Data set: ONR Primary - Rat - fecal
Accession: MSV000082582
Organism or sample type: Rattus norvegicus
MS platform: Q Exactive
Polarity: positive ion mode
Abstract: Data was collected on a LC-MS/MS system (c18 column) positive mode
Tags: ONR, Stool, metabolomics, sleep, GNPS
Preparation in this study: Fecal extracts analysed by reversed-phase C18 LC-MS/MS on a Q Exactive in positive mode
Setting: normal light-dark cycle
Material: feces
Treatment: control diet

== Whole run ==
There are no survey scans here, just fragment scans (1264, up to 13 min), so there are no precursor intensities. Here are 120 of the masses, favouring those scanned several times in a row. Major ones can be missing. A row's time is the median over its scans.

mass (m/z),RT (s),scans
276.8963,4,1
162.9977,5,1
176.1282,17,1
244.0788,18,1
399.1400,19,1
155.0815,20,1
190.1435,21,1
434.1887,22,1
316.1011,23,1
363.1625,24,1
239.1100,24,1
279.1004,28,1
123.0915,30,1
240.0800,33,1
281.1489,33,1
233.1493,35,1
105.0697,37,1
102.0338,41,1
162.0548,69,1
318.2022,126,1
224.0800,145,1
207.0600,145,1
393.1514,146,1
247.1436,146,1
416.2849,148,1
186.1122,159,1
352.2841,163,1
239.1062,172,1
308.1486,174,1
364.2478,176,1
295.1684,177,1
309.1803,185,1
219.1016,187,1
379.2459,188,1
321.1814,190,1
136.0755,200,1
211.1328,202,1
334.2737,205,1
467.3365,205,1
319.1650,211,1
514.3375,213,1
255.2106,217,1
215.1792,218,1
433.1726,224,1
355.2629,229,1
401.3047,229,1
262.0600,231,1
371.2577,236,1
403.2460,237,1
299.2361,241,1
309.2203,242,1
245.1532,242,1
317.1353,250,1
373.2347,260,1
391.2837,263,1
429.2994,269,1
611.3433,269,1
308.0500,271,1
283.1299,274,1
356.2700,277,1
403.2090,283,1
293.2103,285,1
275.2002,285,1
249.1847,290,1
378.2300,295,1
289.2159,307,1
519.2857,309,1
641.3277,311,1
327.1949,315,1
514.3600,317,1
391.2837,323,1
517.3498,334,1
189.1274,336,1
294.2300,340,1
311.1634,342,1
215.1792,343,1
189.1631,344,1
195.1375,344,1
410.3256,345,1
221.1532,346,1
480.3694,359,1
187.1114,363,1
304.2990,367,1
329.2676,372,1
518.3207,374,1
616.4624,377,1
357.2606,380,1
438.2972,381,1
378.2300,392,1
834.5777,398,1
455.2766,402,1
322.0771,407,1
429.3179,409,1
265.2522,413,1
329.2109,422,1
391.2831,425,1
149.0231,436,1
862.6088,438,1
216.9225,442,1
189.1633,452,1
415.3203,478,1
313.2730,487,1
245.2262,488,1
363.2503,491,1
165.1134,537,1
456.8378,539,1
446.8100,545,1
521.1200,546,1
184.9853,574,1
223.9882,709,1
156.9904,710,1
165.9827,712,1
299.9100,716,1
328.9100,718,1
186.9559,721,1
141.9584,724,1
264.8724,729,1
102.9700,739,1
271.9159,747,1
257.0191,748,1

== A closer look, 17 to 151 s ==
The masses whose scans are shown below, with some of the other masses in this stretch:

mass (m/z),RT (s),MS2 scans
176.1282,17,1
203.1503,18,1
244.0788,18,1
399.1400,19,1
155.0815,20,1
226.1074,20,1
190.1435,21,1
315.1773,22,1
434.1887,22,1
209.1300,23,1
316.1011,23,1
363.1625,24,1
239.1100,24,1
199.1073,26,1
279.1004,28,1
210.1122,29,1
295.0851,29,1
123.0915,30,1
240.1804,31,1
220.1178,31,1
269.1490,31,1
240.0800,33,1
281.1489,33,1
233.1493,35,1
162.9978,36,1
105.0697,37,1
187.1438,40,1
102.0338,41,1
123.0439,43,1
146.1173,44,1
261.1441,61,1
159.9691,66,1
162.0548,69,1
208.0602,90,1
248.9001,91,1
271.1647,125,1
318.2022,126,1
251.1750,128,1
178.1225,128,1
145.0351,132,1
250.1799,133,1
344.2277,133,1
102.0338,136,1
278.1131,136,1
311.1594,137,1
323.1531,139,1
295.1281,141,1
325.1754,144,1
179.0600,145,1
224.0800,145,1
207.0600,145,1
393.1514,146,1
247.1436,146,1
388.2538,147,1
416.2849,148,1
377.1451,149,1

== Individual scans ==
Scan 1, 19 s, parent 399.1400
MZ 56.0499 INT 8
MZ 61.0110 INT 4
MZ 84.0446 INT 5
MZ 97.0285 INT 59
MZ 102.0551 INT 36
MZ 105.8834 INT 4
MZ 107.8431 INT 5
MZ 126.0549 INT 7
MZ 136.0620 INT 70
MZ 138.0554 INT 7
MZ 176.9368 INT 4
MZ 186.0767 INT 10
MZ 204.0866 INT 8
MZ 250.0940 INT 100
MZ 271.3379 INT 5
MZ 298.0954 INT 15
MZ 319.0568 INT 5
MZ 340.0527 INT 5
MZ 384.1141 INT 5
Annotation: Small ions: 138.0554 C7H8NO2+, 136.0620 C5H6N5+, 126.0549 C6H8NO2+, 102.0551 C4H8NO2+, 97.0285 C5H5O2+, 84.0446 C4H6NO+, 56.0499 C3H6N+. Commonly read as 136.0620 (protonated adenine), though other structures fit. Ranked ion formulas (unconfirmed): C18H19N6O5+ 0.19. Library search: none.

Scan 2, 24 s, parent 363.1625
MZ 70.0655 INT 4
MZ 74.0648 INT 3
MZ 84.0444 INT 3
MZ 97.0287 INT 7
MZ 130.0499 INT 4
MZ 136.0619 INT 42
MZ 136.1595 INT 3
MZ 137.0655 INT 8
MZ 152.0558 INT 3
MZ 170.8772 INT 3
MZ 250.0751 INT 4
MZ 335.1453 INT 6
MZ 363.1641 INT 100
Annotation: Small ions: 136.0619 C5H6N5+, 130.0499 C5H8NO3+, 97.0287 C5H5O2+, 84.0444 C4H6NO+, 70.0655 C4H8N+. Commonly read as 136.0619 (protonated adenine), though other structures fit. Formula: undetermined. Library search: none.

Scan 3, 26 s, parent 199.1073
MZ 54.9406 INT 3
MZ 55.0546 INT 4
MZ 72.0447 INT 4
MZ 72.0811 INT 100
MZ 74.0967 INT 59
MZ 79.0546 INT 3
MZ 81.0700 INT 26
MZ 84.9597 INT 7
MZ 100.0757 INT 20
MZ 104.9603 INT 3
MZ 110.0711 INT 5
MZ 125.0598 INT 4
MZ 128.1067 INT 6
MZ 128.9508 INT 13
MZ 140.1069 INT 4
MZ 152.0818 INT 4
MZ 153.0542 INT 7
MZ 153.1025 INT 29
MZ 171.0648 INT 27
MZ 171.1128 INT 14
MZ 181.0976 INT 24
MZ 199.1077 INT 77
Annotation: The ion is C9H15N2O3+. Estimated probability 0.99.
Peaks: 72.0447 = C3H6NO+ (C6H9NO2 lost); 72.0811 = C4H10N+ (C5H5NO3 lost); 74.0967 = C4H12N+ (C5H3NO3 lost); 81.0700 = C6H9+ (C3H6N2O3 lost); 100.0757 = C5H10NO+ (C4H5NO2 lost); 125.0598 = C7H9O2+ (C2H6N2O lost); 128.1067 = C7H14NO+ (C2HNO2 lost); 140.1069 = C8H14NO+ (CHNO2 lost); 153.0542 = C8H9O3+ (CH6N2 lost); 153.1025 = C8H13N2O+ (CH2O2 lost); 171.1128 = C8H15N2O2+ (CO lost); 181.0976 = C9H13N2O2+ (H2O lost); 199.1077 = C9H15N2O3+ (precursor)
Candidates, with the chance of each: 1-[(2S)-2-amino-3-methylbutanoyl]pyrrolidine-2,5-dione, CC(C)C(N)C(=O)N1C(=O)CCC1=O as [M+H]+: 0.10; 2-[(2-acetamidoacetyl)amino]-3-methylbutanoic acid, CC(=O)NCC(=O)NC(C(=O)O)C(C)C as [M+H-H2O]+: 0.03; CC(=O)C1NC(=O)C(C(C)C)NC1=O as [M+H]+ (in silico): 0.03; none of these: 0.84

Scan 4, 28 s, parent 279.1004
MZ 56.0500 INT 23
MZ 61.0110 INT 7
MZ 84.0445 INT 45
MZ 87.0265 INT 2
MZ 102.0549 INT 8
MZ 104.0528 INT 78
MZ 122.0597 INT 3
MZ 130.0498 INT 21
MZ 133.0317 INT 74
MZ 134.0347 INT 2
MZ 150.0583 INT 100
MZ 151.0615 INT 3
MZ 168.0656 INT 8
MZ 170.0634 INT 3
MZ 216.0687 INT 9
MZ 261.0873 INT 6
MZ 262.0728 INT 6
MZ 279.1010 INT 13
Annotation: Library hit: gamma-Glutamylmethionine; C10H18N2O5S; [M+H]+; CSCCC(NC(=O)CCC(N)C(=O)O)C(=O)O.
Peaks: 56.0500 = C3H6N+; 61.0110 = C2H5S+; 84.0445 = C4H6NO+ (C6H13NO4S lost); 87.0265 = C4H7S+ (C6H12N2O5 lost); 102.0549 = C4H8NO2+ (piece *CCC(N)C(=O)O); 104.0528 = C4H10NS+ (C6H9NO5 lost); 122.0597 = C7H8NO+; 130.0498 = C5H8NO3+ (piece *C(=O)CCC(N)C(=O)O); 133.0317 = C5H9O2S+ (piece *C(CCSC)C(=O)O); 150.0583 = C5H12NO2S+ (piece *NC(CCSC)C(=O)O); 168.0656 = C8H10NO3+; 170.0634 = C8H12NOS+ (C2H7NO4 lost); 216.0687 = C9H14NO3S+ (CH5NO2 lost); 279.1010 = C10H19N2O5S+ (precursor)

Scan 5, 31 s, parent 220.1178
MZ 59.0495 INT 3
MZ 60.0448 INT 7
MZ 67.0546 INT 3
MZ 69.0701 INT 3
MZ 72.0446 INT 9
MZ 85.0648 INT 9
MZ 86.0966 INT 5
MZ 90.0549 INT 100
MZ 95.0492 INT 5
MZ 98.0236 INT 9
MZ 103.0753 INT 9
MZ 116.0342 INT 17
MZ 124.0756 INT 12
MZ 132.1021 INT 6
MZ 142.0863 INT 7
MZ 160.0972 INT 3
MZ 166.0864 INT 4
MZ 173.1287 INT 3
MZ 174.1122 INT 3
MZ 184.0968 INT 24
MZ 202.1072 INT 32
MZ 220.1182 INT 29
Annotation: Neutral formula C9H17NO5 ([M+H]+); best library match pantothenic acid, SMILES CC(C)(CO)C(O)C(=O)NCCC(=O)O.
Peaks: 59.0495 = C3H7O+ (C6H11NO4 lost); 67.0546 = C5H7+ (C4H11NO5 lost); 69.0701 = C5H9+ (C4H9NO5 lost); 72.0446 = C3H6NO+ (C6H12O4 lost); 85.0648 = C5H9O+ (C4H9NO4 lost); 86.0966 = C5H12N+ (C4H6O5 lost); 90.0549 = C3H8NO2+ (C6H10O3 lost); 95.0492 = C6H7O+; 98.0236 = C4H4NO2+; 103.0753 = C5H11O2+ (piece *C(O)C(C)(C)CO); 116.0342 = C4H6NO3+ (piece *C(=O)NCCC(=O)O); 124.0756 = C7H10NO+; 142.0863 = C7H12NO2+ (C2H6O3 lost); 160.0972 = C7H14NO3+ (piece *CNC(=O)C(O)C(C)(C)CO); 166.0864 = C9H12NO2+ (3 H2O lost); 174.1122 = C8H16NO3+ (CH2O2 lost); 184.0968 = C9H14NO3+ (2 H2O lost); 202.1072 = C9H16NO4+ (H2O lost); 220.1182 = C9H18NO5+ (precursor)

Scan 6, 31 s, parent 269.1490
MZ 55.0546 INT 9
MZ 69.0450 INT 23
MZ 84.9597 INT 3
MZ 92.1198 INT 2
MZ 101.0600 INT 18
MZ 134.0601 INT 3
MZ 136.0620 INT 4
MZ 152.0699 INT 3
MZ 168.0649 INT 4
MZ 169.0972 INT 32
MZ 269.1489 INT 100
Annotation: Ion formula probably C13H21N2O4+. Another ion of the same compound would help confirm this. Estimated probability 0.73.
Peaks: 55.0546 = C4H7+; 69.0450 = C3H5N2+; 101.0600 = C5H9O2+ (C8H12N2O2 lost); 134.0601 = C8H8NO+ (C5H13NO3 lost); 152.0699 = C8H10NO2+ (C5H11NO2 lost); 168.0649 = C8H10NO3+ (C5H11NO lost); 169.0972 = C8H13N2O2+ (C5H8O2 lost); 269.1489 = C13H21N2O4+ (precursor)

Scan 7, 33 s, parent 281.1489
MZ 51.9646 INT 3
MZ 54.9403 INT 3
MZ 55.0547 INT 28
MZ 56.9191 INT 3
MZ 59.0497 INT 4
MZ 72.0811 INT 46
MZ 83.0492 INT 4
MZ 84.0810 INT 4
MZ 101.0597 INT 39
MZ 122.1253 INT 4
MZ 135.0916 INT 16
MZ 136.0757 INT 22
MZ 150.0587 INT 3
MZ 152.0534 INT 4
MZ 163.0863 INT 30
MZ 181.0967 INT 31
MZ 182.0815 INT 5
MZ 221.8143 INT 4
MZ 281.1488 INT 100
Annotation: The ion is C14H21N2O4+. Another ion of the same compound would help confirm this. Estimated probability 0.91.
Peaks: 55.0547 = C4H7+; 59.0497 = C3H7O+; 72.0811 = C4H10N+; 83.0492 = C5H7O+ (C9H14N2O3 lost); 84.0810 = C5H10N+ (C9H11NO4 lost); 101.0597 = C5H9O2+ (C9H12N2O2 lost); 135.0916 = C8H11N2+ (C6H10O4 lost); 136.0757 = C8H10NO+ (C6H11NO3 lost); 163.0863 = C9H11N2O+ (C5H10O3 lost); 181.0967 = C9H13N2O2+ (C5H8O2 lost); 182.0815 = C9H12NO3+ (C5H9NO lost); 281.1488 = C14H21N2O4+ (precursor)

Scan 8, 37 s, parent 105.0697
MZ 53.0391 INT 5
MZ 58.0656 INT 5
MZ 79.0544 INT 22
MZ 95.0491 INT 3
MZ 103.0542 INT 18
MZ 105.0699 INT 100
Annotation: The ion is C8H9+. Estimated probability 1.00.
Peaks: 53.0391 = C4H5+ (C4H4 lost); 79.0544 = C6H7+ (C2H2 lost); 105.0699 = C8H9+ (precursor)

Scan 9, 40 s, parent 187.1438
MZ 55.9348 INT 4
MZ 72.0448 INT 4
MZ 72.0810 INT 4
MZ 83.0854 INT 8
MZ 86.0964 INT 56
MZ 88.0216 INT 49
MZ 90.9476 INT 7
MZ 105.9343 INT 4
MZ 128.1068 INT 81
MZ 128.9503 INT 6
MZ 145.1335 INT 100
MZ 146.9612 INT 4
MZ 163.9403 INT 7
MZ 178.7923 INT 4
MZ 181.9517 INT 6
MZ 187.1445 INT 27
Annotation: C9H18N2O2, seen as [M+H]+. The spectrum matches N-(5-acetamidopentyl)acetamide, CC(=O)NCCCCCNC(C)=O (MSI level 2).
Peaks: 72.0448 = C3H6NO+ (C6H13NO lost); 86.0964 = C5H12N+ (C4H7NO2 lost); 128.1068 = C7H14NO+ (piece *CCCCCNC(C)=O); 145.1335 = C7H17N2O+ (C2H2O lost); 187.1445 = C9H19N2O2+ (precursor)

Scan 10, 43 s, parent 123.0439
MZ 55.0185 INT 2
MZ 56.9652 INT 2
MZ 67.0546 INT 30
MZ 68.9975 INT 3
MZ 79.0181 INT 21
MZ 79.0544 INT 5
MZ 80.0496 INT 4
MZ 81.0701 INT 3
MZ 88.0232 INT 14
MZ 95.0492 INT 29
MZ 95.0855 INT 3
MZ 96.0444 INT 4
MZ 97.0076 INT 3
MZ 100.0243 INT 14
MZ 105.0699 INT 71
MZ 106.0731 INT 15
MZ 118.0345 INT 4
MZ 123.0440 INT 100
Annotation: Ion formula probably C7H7O2+.

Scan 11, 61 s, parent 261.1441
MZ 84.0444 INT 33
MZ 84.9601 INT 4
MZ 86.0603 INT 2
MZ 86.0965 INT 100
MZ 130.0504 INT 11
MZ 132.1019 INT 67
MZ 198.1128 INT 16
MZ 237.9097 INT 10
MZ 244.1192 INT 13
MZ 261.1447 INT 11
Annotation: Level 2: gamma-Glutamylleucine | C11H20N2O5 | [M+H]+ | CC(C)CC(NC(=O)CCC(N)C(=O)O)C(=O)O Isomers are not excluded.
Peaks: 84.0444 = C4H6NO+ (C7H15NO4 lost); 86.0603 = C4H8NO+ (C7H13NO4 lost); 86.0965 = C5H12N+ (C6H9NO5 lost); 130.0504 = C5H8NO3+ (C6H13NO2 lost); 132.1019 = C6H14NO2+ (C5H7NO3 lost); 198.1128 = C10H16NO3+ (CH5NO2 lost); 261.1447 = C11H21N2O5+ (precursor)

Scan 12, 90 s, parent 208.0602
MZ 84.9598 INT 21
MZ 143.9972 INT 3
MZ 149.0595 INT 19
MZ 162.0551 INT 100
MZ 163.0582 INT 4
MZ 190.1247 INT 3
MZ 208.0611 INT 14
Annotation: Likely formula C10H9NO4 ([M+H]+, ion C10H10NO4+). Estimated probability 0.91.
Peaks: 149.0595 = C9H9O2+ (CHNO2 lost); 162.0551 = C9H8NO2+ (CH2O2 lost); 208.0611 = C10H10NO4+ (precursor)

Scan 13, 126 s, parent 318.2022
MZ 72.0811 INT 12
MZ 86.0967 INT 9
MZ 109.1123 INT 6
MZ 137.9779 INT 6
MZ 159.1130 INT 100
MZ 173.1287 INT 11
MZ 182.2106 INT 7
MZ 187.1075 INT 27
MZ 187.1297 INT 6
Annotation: Likely formula C14H27N3O5 ([M+H]+, ion C14H28N3O5+). Estimated probability 0.96.
Peaks: 72.0811 = C4H10N+; 86.0967 = C5H12N+; 159.1130 = C7H15N2O2+ (C7H13NO3 lost); 173.1287 = C8H17N2O2+ (C6H11NO3 lost); 187.1075 = C8H15N2O3+ (C6H13NO2 lost)
Candidates for C14H27N3O5 [M+H]+, with the chance of each: Ser-Val-Leu, CC(C)CC(NC(=O)C(NC(=O)C(N)CO)C(C)C)C(=O)O: 0.15; Ser-Val-Ile, CCC(C)C(NC(=O)C(NC(=O)C(N)CO)C(C)C)C(=O)O: 0.12; none of these: 0.73

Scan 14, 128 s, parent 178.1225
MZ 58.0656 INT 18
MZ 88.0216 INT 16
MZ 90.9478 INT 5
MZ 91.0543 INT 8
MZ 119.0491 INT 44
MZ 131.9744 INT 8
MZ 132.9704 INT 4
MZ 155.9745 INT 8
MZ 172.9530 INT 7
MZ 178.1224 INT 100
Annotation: The ion is C11H16NO+. Estimated probability 1.00.
Peaks: 58.0656 = C3H8N+ (C8H8O lost); 91.0543 = C7H7+ (C4H9NO lost); 119.0491 = C8H7O+ (C3H9N lost); 178.1224 = C11H16NO+ (precursor)
Candidates for C11H16NO [M]+, with the chance of each: trimethyl(phenacyl)azanium, C[N+](C)(C)CC(=O)c1ccccc1: 0.23; (3-formylphenyl)methyl-trimethylazanium, C[N+](C)(C)Cc1cccc(C=O)c1: 0.18; (2-formylphenyl)methyl-trimethylazanium, C[N+](C)(C)Cc1ccccc1C=O: 0.17; (4-formylphenyl)methyl-trimethylazanium, C[N+](C)(C)Cc1ccc(C=O)cc1: 0.04; none of these: 0.38

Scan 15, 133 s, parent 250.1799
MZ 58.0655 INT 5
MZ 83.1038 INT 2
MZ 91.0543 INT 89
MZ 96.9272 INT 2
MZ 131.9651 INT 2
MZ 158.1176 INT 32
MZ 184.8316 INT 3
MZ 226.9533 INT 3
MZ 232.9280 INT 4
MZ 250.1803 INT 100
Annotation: Likely formula C15H24NO2 ([M]+, ion C15H24NO2+). Estimated probability 0.91.
Peaks: 58.0655 = C3H8N+ (C12H16O2 lost); 91.0543 = C7H7+ (C8H17NO2 lost); 158.1176 = C8H16NO2+ (C7H8 lost); 250.1803 = C15H24NO2+ (precursor)
Candidates for C15H24NO2 [M]+, with the chance of each: C[N+](C)(CCCCCC(=O)O)Cc1ccccc1 (in silico): 0.23; none of these: 0.77

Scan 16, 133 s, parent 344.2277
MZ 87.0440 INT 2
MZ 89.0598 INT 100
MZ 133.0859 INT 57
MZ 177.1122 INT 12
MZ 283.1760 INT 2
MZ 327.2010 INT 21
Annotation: [M+NH4]+ of C14H30O8: heptaethylene glycol, OCCOCCOCCOCCOCCOCCOCCO. Estimated probability 0.96. Class: Organooxygen compounds.
Peaks: 89.0598 = C4H9O2+ (piece *CCOCCO); 133.0859 = C6H13O3+ (piece *CCOCCOCCO); 177.1122 = C8H17O4+ (piece *CCOCCOCCOCCO); 327.2010 = C14H31O8+ (NH3 lost)
Candidates for C14H30O8 [M+NH4]+, with the chance of each: heptaethylene glycol, OCCOCCOCCOCCOCCOCCOCCO: 0.96; none of these: 0.04

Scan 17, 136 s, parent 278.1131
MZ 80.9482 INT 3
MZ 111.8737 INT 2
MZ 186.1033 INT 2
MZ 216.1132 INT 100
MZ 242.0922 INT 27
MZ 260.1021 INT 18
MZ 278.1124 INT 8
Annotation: Likely formula C13H15N3O4 ([M+H]+, ion C13H16N3O4+). Estimated probability 0.72.
Peaks: 216.1132 = C12H14N3O+ (CH2O3 lost); 242.0922 = C13H12N3O2+ (2 H2O lost); 260.1021 = C13H14N3O3+ (H2O lost); 278.1124 = C13H16N3O4+ (precursor)

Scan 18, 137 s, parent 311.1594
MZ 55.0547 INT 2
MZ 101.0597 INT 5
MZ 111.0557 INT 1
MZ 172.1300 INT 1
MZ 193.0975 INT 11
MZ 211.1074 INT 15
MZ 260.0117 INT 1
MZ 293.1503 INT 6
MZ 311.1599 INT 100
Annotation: Ion formula probably C15H23N2O5+. Estimated probability 0.68.
Peaks: 55.0547 = C4H7+; 101.0597 = C5H9O2+; 111.0557 = C5H7N2O+; 193.0975 = C10H13N2O2+ (C5H10O3 lost); 211.1074 = C10H15N2O3+ (C5H8O2 lost); 293.1503 = C15H21N2O4+ (H2O lost); 311.1599 = C15H23N2O5+ (precursor)
Candidates for C15H22N2O5 [M+H]+, with the chance of each: 5-[[3-(4-carboxybutoxy)-2-pyridinyl]amino]pentanoic acid, O=C(O)CCCCNc1ncccc1OCCCCC(=O)O: 0.31; O=C(O)CCCCN(CCCCC(=O)O)c1ncccc1O (in silico): 0.03; none of these: 0.66

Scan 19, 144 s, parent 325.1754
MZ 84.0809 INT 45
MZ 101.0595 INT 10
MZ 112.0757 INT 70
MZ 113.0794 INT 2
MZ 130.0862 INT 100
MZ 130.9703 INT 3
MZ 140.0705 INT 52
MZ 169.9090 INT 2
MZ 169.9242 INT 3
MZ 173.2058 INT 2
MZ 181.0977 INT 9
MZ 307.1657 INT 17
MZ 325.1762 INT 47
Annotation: Ion formula probably C16H25N2O5+. Estimated probability 0.63.
Peaks: 84.0809 = C5H10N+; 101.0595 = C5H9O2+; 112.0757 = C6H10NO+; 130.0862 = C6H12NO2+ (C10H13NO3 lost); 140.0705 = C7H10NO2+ (C9H15NO3 lost); 181.0977 = C9H13N2O2+ (C7H12O3 lost); 307.1657 = C16H23N2O4+ (H2O lost); 325.1762 = C16H25N2O5+ (precursor)

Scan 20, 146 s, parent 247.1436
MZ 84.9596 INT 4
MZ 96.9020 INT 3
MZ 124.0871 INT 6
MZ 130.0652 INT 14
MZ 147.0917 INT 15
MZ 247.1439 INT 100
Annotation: The ion is C14H19N2O2+. Estimated probability 0.98.
Peaks: 130.0652 = C9H8N+ (C5H11NO2 lost); 147.0917 = C9H11N2+ (C5H8O2 lost); 247.1439 = C14H19N2O2+ (precursor)

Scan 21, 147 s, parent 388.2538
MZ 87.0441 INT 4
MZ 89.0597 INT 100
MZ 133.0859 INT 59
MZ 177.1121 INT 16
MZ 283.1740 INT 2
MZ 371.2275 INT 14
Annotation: [M+NH4]+ of C16H34O9: Octaethylene glycol, OCCOCCOCCOCCOCCOCCOCCOCCO. Estimated probability 0.90. Class: Organooxygen compounds.
Peaks: 89.0597 = C4H9O2+ (piece *CCOCCO); 133.0859 = C6H13O3+ (piece *CCOCCOCCO); 177.1121 = C8H17O4+ (piece *CCOCCOCCOCCO); 371.2275 = C16H35O9+ (NH3 lost)
Candidates for C16H34O9 [M+NH4]+, with the chance of each: Octaethylene glycol, OCCOCCOCCOCCOCCOCCOCCOCCO: 0.90; none of these: 0.10

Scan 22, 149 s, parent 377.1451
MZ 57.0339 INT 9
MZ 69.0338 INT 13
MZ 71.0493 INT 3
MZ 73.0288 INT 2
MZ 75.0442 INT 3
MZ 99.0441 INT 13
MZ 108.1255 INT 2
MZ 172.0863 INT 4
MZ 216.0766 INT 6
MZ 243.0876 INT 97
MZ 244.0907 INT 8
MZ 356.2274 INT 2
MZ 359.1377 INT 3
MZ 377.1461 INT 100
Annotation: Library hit: Riboflavin; C17H20N4O6; [M+H]+; Cc1cc2nc3c(=O)[nH]c(=O)nc-3n(CC(O)C(O)C(O)CO)c2cc1C.
Peaks: 57.0339 = C3H5O+; 69.0338 = C4H5O+; 71.0493 = C4H7O+; 73.0288 = C3H5O2+; 75.0442 = C3H7O2+; 99.0441 = C5H7O2+; 172.0863 = C10H10N3+; 216.0766 = C11H10N3O2+ (C6H11NO4 lost); 243.0876 = C12H11N4O2+ (piece *n1c2nc(=O)[nH]c(=O)c-2nc2cc(C)c(C)cc21); 377.1461 = C17H21N4O6+ (precursor)

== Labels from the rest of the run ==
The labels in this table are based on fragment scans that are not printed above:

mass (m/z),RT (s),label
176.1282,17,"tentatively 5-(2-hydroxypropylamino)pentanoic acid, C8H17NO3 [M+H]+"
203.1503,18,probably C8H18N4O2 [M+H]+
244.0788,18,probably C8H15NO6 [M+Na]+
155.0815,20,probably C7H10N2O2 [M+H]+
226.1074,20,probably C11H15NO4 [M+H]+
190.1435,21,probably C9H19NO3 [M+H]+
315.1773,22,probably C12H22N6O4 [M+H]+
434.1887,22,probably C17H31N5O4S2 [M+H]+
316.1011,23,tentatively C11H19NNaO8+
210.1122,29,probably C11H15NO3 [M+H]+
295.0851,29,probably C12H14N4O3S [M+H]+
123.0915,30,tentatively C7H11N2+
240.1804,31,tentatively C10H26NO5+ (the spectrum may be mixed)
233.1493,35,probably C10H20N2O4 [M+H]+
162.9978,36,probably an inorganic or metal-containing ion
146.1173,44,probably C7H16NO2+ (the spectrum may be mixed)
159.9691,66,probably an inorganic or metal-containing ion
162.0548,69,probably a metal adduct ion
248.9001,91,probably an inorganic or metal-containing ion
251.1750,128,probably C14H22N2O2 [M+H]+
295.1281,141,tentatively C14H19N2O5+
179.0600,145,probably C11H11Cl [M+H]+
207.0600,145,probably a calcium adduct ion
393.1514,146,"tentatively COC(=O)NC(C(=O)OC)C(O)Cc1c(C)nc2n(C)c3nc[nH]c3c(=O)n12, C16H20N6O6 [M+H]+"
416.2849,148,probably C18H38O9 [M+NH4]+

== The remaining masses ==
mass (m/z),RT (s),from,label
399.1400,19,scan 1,no label
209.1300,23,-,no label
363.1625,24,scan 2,no label
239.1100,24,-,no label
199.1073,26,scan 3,C9H15N2O3+
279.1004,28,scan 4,"putatively gamma-Glutamylmethionine, C10H18N2O5S [M+H]+"
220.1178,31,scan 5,"putatively pantothenic acid, C9H17NO5 [M+H]+"
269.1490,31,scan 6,tentatively C13H21N2O4+
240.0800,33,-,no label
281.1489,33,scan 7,probably C14H21N2O4+
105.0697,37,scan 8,C8H9+
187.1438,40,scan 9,"putatively N-(5-acetamidopentyl)acetamide, C9H18N2O2 [M+H]+"
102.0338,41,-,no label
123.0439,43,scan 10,tentatively C7H7O2+
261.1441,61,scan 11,"putatively gamma-Glutamylleucine or an isomer, C11H20N2O5 [M+H]+"
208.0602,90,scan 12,probably C10H9NO4 [M+H]+
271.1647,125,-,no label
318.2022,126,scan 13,probably C14H27N3O5 [M+H]+
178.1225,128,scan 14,C11H16NO+
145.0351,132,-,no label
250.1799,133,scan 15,probably C15H24NO2 [M]+
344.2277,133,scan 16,"heptaethylene glycol, C14H30O8 [M+NH4]+, usually a lab contaminant"
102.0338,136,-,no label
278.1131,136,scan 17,probably C13H15N3O4 [M+H]+
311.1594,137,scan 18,tentatively C15H23N2O5+
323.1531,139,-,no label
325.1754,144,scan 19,tentatively C16H25N2O5+
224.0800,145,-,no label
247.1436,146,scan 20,C14H19N2O2+
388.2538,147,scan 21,"Octaethylene glycol, C16H34O9 [M+NH4]+, usually a lab contaminant"
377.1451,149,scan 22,"putatively Riboflavin, C17H20N4O6 [M+H]+"